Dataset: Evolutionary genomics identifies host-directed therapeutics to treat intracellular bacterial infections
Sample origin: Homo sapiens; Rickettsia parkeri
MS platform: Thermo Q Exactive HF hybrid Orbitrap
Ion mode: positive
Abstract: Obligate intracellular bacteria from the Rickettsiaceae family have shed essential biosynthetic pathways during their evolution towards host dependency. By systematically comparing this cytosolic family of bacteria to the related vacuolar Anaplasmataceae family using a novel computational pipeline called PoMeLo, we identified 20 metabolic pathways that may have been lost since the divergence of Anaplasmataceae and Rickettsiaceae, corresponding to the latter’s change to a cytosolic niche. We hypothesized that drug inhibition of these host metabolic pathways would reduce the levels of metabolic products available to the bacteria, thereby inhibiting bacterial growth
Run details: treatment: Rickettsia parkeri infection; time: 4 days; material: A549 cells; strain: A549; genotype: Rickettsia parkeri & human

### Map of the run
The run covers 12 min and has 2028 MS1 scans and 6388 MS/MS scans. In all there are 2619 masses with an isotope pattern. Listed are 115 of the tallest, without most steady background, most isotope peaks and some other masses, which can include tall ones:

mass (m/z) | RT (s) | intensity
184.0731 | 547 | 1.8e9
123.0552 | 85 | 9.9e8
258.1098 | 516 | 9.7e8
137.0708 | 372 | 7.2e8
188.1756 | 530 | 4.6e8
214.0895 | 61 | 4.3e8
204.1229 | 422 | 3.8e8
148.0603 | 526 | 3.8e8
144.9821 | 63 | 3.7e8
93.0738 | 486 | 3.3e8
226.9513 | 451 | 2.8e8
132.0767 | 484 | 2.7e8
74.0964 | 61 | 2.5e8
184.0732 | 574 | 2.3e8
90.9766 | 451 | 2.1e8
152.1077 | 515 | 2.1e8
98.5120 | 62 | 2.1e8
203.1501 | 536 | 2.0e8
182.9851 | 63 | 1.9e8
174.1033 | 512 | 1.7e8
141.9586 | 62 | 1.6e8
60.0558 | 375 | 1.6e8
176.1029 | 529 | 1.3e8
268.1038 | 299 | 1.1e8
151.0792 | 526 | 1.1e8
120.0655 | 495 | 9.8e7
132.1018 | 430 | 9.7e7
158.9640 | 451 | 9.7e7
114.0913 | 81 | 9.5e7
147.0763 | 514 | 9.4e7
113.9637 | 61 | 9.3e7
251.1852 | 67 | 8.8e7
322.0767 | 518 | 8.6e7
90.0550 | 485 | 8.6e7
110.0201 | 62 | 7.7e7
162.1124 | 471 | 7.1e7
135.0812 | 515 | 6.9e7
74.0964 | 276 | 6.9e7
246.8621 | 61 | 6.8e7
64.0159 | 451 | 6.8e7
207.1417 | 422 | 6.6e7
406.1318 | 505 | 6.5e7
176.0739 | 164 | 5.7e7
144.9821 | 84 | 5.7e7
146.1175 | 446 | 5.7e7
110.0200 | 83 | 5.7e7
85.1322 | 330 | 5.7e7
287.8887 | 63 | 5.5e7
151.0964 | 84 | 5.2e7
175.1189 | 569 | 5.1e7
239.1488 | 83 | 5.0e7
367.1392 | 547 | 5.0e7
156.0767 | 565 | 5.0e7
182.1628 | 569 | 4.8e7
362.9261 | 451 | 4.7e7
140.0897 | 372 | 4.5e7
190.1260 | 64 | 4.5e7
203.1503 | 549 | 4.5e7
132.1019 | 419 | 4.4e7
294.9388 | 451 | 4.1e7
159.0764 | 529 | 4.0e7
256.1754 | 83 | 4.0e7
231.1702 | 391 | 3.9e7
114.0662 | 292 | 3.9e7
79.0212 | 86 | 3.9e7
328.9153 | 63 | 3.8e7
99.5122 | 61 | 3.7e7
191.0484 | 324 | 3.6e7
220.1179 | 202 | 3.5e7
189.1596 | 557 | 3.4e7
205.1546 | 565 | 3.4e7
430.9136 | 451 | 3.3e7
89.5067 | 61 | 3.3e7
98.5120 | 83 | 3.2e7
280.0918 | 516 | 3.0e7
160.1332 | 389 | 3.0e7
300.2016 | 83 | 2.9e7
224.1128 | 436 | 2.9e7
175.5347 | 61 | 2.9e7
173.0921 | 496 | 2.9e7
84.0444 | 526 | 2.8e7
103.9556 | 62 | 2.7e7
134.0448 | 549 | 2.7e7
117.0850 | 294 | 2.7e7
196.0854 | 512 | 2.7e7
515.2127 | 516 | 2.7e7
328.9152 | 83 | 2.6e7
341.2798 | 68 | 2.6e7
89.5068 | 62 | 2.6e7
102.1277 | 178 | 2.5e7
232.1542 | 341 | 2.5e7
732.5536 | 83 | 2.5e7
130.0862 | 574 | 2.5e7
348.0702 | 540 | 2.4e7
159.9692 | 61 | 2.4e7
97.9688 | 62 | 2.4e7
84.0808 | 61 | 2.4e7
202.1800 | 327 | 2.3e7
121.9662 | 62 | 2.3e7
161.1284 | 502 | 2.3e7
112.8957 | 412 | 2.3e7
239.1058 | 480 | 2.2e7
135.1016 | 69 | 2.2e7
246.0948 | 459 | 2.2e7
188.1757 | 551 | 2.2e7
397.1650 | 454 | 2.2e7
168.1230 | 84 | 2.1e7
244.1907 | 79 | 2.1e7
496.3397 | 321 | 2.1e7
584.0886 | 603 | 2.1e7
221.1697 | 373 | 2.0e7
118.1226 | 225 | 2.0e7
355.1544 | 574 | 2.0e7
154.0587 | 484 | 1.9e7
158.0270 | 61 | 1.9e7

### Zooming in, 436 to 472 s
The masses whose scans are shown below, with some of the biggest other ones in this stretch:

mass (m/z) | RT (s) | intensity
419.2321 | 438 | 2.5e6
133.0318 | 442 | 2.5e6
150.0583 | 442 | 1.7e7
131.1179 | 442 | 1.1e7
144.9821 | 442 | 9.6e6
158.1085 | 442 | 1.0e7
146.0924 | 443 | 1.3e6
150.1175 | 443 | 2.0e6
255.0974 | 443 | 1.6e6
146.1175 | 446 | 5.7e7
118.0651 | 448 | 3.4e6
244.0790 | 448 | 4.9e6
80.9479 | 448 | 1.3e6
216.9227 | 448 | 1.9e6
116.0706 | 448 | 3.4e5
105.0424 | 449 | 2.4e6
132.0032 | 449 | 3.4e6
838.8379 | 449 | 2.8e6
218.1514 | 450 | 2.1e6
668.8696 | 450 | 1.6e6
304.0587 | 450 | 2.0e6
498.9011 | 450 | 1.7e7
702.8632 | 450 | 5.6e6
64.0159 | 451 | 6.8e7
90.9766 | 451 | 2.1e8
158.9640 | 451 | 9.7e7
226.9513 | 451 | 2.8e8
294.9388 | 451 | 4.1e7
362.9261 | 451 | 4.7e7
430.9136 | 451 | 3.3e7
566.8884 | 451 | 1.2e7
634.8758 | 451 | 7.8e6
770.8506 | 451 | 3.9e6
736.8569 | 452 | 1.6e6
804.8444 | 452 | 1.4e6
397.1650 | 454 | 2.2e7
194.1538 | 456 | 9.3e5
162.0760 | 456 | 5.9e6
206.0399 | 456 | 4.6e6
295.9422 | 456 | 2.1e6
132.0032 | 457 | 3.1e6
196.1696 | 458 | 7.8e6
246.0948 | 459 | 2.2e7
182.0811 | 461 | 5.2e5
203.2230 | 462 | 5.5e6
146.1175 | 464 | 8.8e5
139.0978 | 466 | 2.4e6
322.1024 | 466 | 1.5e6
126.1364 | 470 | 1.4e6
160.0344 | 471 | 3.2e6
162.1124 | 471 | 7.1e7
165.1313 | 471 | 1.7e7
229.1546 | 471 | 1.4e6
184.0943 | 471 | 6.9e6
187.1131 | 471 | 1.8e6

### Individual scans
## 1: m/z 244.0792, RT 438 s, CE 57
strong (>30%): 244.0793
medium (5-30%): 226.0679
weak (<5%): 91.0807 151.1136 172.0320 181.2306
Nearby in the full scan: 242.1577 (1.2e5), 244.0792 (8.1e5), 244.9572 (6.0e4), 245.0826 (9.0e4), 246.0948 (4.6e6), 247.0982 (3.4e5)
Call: Tentative composition C8H15NNaO6+.

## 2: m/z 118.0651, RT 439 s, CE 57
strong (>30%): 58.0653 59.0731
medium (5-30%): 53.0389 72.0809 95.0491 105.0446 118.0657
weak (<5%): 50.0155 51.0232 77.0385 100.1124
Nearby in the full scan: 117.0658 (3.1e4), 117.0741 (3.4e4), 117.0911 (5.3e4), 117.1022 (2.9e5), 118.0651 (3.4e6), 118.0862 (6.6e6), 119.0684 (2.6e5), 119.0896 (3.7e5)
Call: Ion formula C8H8N+; adduct and structure open. The spectrum may be mixed.

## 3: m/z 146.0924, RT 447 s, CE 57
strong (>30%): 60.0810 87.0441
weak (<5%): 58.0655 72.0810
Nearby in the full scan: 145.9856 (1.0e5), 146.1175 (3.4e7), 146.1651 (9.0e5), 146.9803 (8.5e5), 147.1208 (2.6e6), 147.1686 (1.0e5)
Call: Ion formula C5H12N3O2+; adduct and structure open. Confidence 1.00.
Peak formulas, by exact mass: 87.0441: C4H7O2+ loss of CH5N3; 60.0810: C3H10N+ loss of C2H2N2O2
Chance of each structure for C5H11N3O2 [M+H]+: 4-guanidinobutanoic acid, NC(N)=NCCCC(=O)O: 0.26; other: 0.74

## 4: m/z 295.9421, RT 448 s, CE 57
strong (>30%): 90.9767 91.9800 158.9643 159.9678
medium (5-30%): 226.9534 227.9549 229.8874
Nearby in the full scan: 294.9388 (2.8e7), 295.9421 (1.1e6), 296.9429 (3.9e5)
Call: Reads as inorganic or metal-containing ion. Confidence 0.80.

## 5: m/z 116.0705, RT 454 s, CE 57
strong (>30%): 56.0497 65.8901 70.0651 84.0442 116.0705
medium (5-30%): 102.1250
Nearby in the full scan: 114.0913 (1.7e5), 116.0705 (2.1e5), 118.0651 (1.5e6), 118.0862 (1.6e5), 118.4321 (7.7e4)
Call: Ion formula C5H10NO2+; adduct and structure open. Possibly formed in the source. Confidence 1.00.
Peak formulas, by exact mass: 116.0705: precursor; 84.0442: C4H6NO+ loss of CH4O; 70.0651: C4H8N+ loss of CH2O2; 56.0497: C3H6N+ loss of C2H4O2

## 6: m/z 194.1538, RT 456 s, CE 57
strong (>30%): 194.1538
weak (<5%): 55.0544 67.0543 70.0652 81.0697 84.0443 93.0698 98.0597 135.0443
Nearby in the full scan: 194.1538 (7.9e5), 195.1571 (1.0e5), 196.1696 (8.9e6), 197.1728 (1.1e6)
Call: Ion formula C12H20NO+; adduct and structure open. Confidence 0.96.
Peak formulas, by exact mass: 194.1538: precursor; 98.0597: C5H8NO+ loss of C7H12; 93.0698: C7H9+; 84.0443: C4H6NO+; 81.0697: C6H9+; 70.0652: C4H8N+; 67.0543: C5H7+; 55.0544: C4H7+
Chance of each structure: O=C(O)CCC1NCCC2CCCCC21 as [M+H-H2O]+ (in silico): 0.06; 1-azatricyclo[7.3.1.05,13]tridecan-2-one, O=C1CCC2CCCC3CCCN1C32 as [M+H]+: 0.06; other: 0.88

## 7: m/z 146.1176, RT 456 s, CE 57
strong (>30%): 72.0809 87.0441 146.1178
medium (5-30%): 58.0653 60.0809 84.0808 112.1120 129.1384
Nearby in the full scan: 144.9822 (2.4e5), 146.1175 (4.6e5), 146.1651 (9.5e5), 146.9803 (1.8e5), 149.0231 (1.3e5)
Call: Ion formula C7H16NO2+; adduct and structure open. Confidence 1.00.
Peak formulas, by exact mass: 146.1178: precursor; 87.0441: C4H7O2+ loss of C3H9N; 84.0808: C5H10N+ loss of C2H6O2; 72.0809: C4H10N+ loss of C3H6O2; 60.0809: C3H10N+ loss of C4H6O2; 58.0653: C3H8N+ loss of C4H8O2

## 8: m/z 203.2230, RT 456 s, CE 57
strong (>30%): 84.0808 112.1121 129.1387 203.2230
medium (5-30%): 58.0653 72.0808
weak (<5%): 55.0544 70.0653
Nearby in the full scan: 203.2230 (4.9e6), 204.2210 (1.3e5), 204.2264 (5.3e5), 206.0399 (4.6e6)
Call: Putatively Spermine (C10H26N4, [M+H]+): C(CCN)NCCCCNCCCN.
Peak formulas, by exact mass: 203.2230: precursor; 129.1387: C7H17N2+ (piece *CCCCNCCCN); 84.0808: C5H10N+; 72.0808: C4H10N+; 70.0653: C4H8N+; 58.0653: C3H8N+

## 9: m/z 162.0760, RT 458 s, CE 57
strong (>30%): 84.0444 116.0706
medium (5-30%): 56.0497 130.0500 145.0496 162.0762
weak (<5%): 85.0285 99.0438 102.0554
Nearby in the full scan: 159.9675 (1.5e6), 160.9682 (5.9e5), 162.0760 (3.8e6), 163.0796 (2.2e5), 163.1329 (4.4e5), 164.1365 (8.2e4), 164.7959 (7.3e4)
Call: [M+H]+, C6H11NO4, COC(=O)CCC(N)C(=O)O, Glutamic acid gamma methyl ester [level 2].
Peak formulas, by exact mass: 162.0762: precursor; 145.0496: C6H9O4+ loss of NH3; 130.0500: C5H8NO3+ loss of CH4O; 116.0706: C5H10NO2+ loss of CH2O2; 102.0554: C4H8NO2+ (piece *CCC(N)C(=O)O); 99.0438: C5H7O2+ loss of CH5NO2; 85.0285: C4H5O2+ loss of C2H7NO2; 84.0444: C4H6NO+ loss of C2H6O3; 56.0497: C3H6N+

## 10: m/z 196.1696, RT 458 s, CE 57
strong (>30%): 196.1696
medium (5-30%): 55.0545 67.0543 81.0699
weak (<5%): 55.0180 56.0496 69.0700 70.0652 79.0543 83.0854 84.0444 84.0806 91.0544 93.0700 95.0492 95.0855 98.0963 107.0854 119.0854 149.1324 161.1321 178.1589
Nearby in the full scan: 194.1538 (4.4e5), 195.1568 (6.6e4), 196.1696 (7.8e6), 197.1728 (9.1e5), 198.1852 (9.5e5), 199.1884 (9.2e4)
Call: Ion C12H22NO+, likely [M+H]+ of C12H21NO; structure open. Confidence 0.75.
Peak formulas, by exact mass: 196.1696: precursor; 178.1589: C12H20N+ loss of H2O; 161.1321: C12H17+ loss of H2O + NH3; 149.1324: C11H17+ loss of CH5NO; 119.0854: C9H11+; 107.0854: C8H11+ loss of C4H11NO; 98.0963: C6H12N+ loss of C6H10O; 95.0855: C7H11+; 95.0492: C6H7O+; 93.0700: C7H9+; 91.0544: C7H7+; 84.0806: C5H10N+; 84.0444: C4H6NO+; 83.0854: C6H11+; 81.0699: C6H9+; 79.0543: C6H7+; 70.0652: C4H8N+; 69.0700: C5H9+; 67.0543: C5H7+; 56.0496: C3H6N+; 55.0545: C4H7+; 55.0180: C3H3O+
Chance of each structure for C12H21NO [M+H]+: 5-[(E)-oct-1-enyl]pyrrolidin-2-one, CCCCCCC=CC1CCC(=O)N1: 0.17; other: 0.83

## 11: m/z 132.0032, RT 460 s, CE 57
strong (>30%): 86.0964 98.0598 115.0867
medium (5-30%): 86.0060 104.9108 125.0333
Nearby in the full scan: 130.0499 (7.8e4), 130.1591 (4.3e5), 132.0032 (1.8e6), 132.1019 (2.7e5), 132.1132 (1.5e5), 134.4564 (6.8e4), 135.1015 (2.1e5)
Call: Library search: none. No confident formula.

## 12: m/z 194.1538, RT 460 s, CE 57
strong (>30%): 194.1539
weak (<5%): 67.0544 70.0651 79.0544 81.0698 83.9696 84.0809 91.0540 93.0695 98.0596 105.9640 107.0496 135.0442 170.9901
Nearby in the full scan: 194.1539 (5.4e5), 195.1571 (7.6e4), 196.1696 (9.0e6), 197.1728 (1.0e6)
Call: Ion formula C12H20NO+; adduct and structure open. Confidence 0.97.
Peak formulas, by exact mass: 194.1539: precursor; 107.0496: C7H7O+ loss of C5H13N; 98.0596: C5H8NO+ loss of C7H12; 93.0695: C7H9+; 91.0540: C7H7+; 84.0809: C5H10N+; 81.0698: C6H9+; 79.0544: C6H7+; 70.0651: C4H8N+; 67.0544: C5H7+

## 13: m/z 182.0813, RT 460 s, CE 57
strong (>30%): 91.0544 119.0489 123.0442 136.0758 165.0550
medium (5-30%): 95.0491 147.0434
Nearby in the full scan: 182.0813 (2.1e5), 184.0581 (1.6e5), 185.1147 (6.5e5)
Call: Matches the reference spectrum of Tyrosine. Formula C9H11NO3, ion [M+H]+, structure NC(Cc1ccc(O)cc1)C(=O)O.
Peak formulas, by exact mass: 165.0550: C9H9O3+ loss of NH3; 147.0434: C9H7O2+ loss of H2O + NH3; 136.0758: C8H10NO+ loss of CH2O2; 123.0442: C7H7O2+ loss of C2H5NO; 119.0489: C8H7O+ loss of CH5NO2; 95.0491: C6H7O+ loss of C3H5NO2; 91.0544: C7H7+ loss of C2H5NO3

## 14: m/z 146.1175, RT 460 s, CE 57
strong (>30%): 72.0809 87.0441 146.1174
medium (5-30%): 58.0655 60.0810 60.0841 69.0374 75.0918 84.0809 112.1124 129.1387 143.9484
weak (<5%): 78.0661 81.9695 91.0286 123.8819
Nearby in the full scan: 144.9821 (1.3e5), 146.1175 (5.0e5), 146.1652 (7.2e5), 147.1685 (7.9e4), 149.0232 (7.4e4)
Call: Ion formula C7H16NO2+; adduct and structure open. Confidence 1.00.
Peak formulas, by exact mass: 146.1174: precursor; 87.0441: C4H7O2+ loss of C3H9N; 84.0809: C5H10N+ loss of C2H6O2; 72.0809: C4H10N+ loss of C3H6O2; 60.0810: C3H10N+ loss of C4H6O2; 58.0655: C3H8N+ loss of C4H8O2

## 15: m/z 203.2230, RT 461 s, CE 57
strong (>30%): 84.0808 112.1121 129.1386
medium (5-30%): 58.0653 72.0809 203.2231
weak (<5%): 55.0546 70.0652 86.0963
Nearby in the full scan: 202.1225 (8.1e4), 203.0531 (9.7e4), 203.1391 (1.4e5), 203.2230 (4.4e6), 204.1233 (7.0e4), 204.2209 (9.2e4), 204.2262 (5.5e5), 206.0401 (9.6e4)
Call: Spermine, C10H26N4, [M+H]+, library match (level 2). SMILES C(CCN)NCCCCNCCCN.
Peak formulas, by exact mass: 203.2231: precursor; 129.1386: C7H17N2+ (piece *CCCCNCCCN); 84.0808: C5H10N+; 72.0809: C4H10N+; 70.0652: C4H8N+; 58.0653: C3H8N+

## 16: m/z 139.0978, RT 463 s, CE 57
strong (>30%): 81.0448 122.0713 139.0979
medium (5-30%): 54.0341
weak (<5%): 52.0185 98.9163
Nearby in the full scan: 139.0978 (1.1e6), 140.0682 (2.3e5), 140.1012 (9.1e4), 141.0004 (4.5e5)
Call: Ion formula C6H11N4+; adduct and structure open. Confidence 1.00. Likely class: Diazines.
Peak formulas, by exact mass: 139.0979: precursor; 122.0713: C6H8N3+ loss of NH3; 81.0448: C4H5N2+ loss of C2H6N2; 54.0341: C3H4N+ loss of C3H7N3

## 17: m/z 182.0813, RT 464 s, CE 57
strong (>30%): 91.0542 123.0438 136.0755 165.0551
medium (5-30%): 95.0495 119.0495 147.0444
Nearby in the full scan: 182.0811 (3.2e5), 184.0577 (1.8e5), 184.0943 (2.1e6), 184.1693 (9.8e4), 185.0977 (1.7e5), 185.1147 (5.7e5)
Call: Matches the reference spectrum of Tyrosine. Formula C9H11NO3, ion [M+H]+, structure NC(Cc1ccc(O)cc1)C(=O)O.
Peak formulas, by exact mass: 165.0551: C9H9O3+ loss of NH3; 147.0444: C9H7O2+ loss of H2O + NH3; 136.0755: C8H10NO+ loss of CH2O2; 123.0438: C7H7O2+ loss of C2H5NO; 119.0495: C8H7O+ loss of CH5NO2; 95.0495: C6H7O+ loss of C3H5NO2; 91.0542: C7H7+ loss of C2H5NO3

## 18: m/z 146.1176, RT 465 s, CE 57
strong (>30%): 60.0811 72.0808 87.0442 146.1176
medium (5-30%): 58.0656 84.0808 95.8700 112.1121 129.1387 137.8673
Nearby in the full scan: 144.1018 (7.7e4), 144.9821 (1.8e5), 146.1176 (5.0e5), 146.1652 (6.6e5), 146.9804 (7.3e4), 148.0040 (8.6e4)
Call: Ion formula C7H16NO2+; adduct and structure open. Confidence 1.00.
Peak formulas, by exact mass: 146.1176: precursor; 87.0442: C4H7O2+ loss of C3H9N; 84.0808: C5H10N+ loss of C2H6O2; 72.0808: C4H10N+ loss of C3H6O2; 60.0811: C3H10N+ loss of C4H6O2; 58.0656: C3H8N+ loss of C4H8O2

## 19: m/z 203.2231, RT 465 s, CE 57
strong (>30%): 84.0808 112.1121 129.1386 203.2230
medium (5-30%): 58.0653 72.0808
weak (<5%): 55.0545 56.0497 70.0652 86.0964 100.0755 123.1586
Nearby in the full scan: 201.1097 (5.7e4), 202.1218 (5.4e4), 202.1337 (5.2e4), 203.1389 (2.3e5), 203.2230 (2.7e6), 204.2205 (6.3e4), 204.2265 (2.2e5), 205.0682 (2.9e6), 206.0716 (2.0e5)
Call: [M+H]+ of Spermine (C10H26N4); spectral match. NCCCNCCCCNCCCN.
Peak formulas, by exact mass: 203.2230: precursor; 129.1386: C7H17N2+ (piece *CCCCNCCCN); 84.0808: C5H10N+; 72.0808: C4H10N+; 70.0652: C4H8N+; 58.0653: C3H8N+

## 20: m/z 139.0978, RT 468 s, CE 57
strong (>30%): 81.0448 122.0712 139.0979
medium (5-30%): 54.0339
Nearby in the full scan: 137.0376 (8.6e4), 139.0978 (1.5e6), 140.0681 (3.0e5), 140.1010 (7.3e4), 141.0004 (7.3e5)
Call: Ion formula C6H11N4+; adduct and structure open. Confidence 1.00.
Peak formulas, by exact mass: 139.0979: precursor; 122.0712: C6H8N3+ loss of NH3; 81.0448: C4H5N2+ loss of C2H6N2; 54.0339: C3H4N+ loss of C3H7N3

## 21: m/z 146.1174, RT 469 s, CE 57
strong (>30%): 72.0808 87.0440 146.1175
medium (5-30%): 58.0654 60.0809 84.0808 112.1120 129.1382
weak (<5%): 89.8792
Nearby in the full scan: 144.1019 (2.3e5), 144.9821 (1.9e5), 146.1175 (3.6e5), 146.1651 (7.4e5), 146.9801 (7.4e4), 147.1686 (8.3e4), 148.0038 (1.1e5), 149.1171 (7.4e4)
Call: Ion formula C7H16NO2+; adduct and structure open. Confidence 1.00.
Peak formulas, by exact mass: 146.1175: precursor; 87.0440: C4H7O2+ loss of C3H9N; 84.0808: C5H10N+ loss of C2H6O2; 72.0808: C4H10N+ loss of C3H6O2; 60.0809: C3H10N+ loss of C4H6O2; 58.0654: C3H8N+ loss of C4H8O2

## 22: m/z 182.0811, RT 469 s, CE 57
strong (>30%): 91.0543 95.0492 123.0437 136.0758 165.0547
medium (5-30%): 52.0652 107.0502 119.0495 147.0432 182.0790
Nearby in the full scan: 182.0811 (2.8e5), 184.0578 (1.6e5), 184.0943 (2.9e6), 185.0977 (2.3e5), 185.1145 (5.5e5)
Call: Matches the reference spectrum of Tyrosine. Formula C9H11NO3, ion [M+H]+, structure NC(Cc1ccc(O)cc1)C(=O)O.
Peak formulas, by exact mass: 182.0790: precursor; 165.0547: C9H9O3+ loss of NH3; 147.0432: C9H7O2+ loss of H2O + NH3; 136.0758: C8H10NO+ loss of CH2O2; 123.0437: C7H7O2+ loss of C2H5NO; 119.0495: C8H7O+ loss of CH5NO2; 95.0492: C6H7O+ loss of C3H5NO2; 91.0543: C7H7+ loss of C2H5NO3

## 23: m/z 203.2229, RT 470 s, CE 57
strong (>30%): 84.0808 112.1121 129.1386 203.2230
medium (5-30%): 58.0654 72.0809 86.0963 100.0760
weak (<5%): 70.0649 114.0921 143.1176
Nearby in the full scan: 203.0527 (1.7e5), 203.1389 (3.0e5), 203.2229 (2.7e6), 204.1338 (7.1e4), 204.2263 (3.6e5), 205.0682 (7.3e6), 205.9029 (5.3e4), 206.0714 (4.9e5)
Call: [M+H]+ of Spermine (C10H26N4); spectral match. NCCCNCCCCNCCCN.
Peak formulas, by exact mass: 203.2230: precursor; 129.1386: C7H17N2+ (piece *CCCCNCCCN); 84.0808: C5H10N+; 72.0809: C4H10N+; 70.0649: C4H8N+; 58.0654: C3H8N+

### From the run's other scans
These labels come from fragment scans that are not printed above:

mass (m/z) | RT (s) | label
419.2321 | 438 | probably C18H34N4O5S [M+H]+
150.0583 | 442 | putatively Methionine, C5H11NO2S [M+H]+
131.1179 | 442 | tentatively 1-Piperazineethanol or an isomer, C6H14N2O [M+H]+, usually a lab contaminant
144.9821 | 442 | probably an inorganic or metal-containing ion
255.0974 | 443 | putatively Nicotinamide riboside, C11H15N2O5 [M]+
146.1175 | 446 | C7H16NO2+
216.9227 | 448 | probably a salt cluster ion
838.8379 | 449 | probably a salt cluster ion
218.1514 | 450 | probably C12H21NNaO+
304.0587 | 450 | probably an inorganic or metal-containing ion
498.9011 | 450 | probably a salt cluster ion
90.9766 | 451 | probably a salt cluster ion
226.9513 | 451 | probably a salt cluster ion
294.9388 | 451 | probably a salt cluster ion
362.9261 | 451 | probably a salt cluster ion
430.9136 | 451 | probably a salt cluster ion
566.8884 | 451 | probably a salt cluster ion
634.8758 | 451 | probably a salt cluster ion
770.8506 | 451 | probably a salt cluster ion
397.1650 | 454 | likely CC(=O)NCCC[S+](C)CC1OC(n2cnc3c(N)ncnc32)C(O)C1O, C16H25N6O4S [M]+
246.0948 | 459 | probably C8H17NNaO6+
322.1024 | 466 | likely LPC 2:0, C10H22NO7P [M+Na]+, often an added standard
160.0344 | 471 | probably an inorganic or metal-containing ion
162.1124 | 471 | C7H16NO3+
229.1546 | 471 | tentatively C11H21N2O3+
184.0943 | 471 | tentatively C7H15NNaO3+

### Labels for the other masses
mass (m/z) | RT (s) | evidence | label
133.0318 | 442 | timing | probably [M+H-NH3]+ of the molecule that gives 150.0583 (putatively Methionine)
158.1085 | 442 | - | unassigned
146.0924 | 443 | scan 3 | C5H12N3O2+
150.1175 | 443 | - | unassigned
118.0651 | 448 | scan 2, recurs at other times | probably C8H8N+ (the spectrum may be mixed) (perhaps background, or a peak's tail)
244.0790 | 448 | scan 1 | tentatively C8H15NNaO6+
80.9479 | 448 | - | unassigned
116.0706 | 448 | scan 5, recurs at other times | C5H10NO2+ (perhaps background, or a peak's tail)
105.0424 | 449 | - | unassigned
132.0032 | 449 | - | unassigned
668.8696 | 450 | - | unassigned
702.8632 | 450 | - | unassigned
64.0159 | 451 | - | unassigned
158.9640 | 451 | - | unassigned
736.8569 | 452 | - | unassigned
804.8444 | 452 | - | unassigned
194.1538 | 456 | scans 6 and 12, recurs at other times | C12H20NO+ (perhaps background, or a peak's tail)
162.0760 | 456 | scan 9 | putatively Glutamic acid gamma methyl ester, C6H11NO4 [M+H]+
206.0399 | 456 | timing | probably [M+2Na-H]+ of the molecule that gives 162.0760 (putatively Glutamic acid gamma methyl ester)
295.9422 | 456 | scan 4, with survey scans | probably an isotope peak of 294.9388
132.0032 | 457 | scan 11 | unassigned
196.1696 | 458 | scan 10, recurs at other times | probably C12H21NO [M+H]+ (perhaps background, or a peak's tail)
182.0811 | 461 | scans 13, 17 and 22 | putatively Tyrosine, C9H11NO3 [M+H]+
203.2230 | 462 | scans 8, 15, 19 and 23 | putatively Spermine, C10H26N4 [M+H]+
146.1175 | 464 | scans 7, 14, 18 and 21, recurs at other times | C7H16NO2+ (perhaps background, or a peak's tail)
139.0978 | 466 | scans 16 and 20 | C6H11N4+
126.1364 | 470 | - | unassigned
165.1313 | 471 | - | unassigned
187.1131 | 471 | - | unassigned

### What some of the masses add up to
- At 442 s, 2 masses probably come from one molecule, putatively Methionine (C5H11NO2S): 150.0583 [M+H]+ and 133.0318 [M+H-NH3]+.
- At 456 s, 2 masses probably come from one molecule, putatively Glutamic acid gamma methyl ester (C6H11NO4): 162.0760 [M+H]+ and 206.0399 [M+2Na-H]+.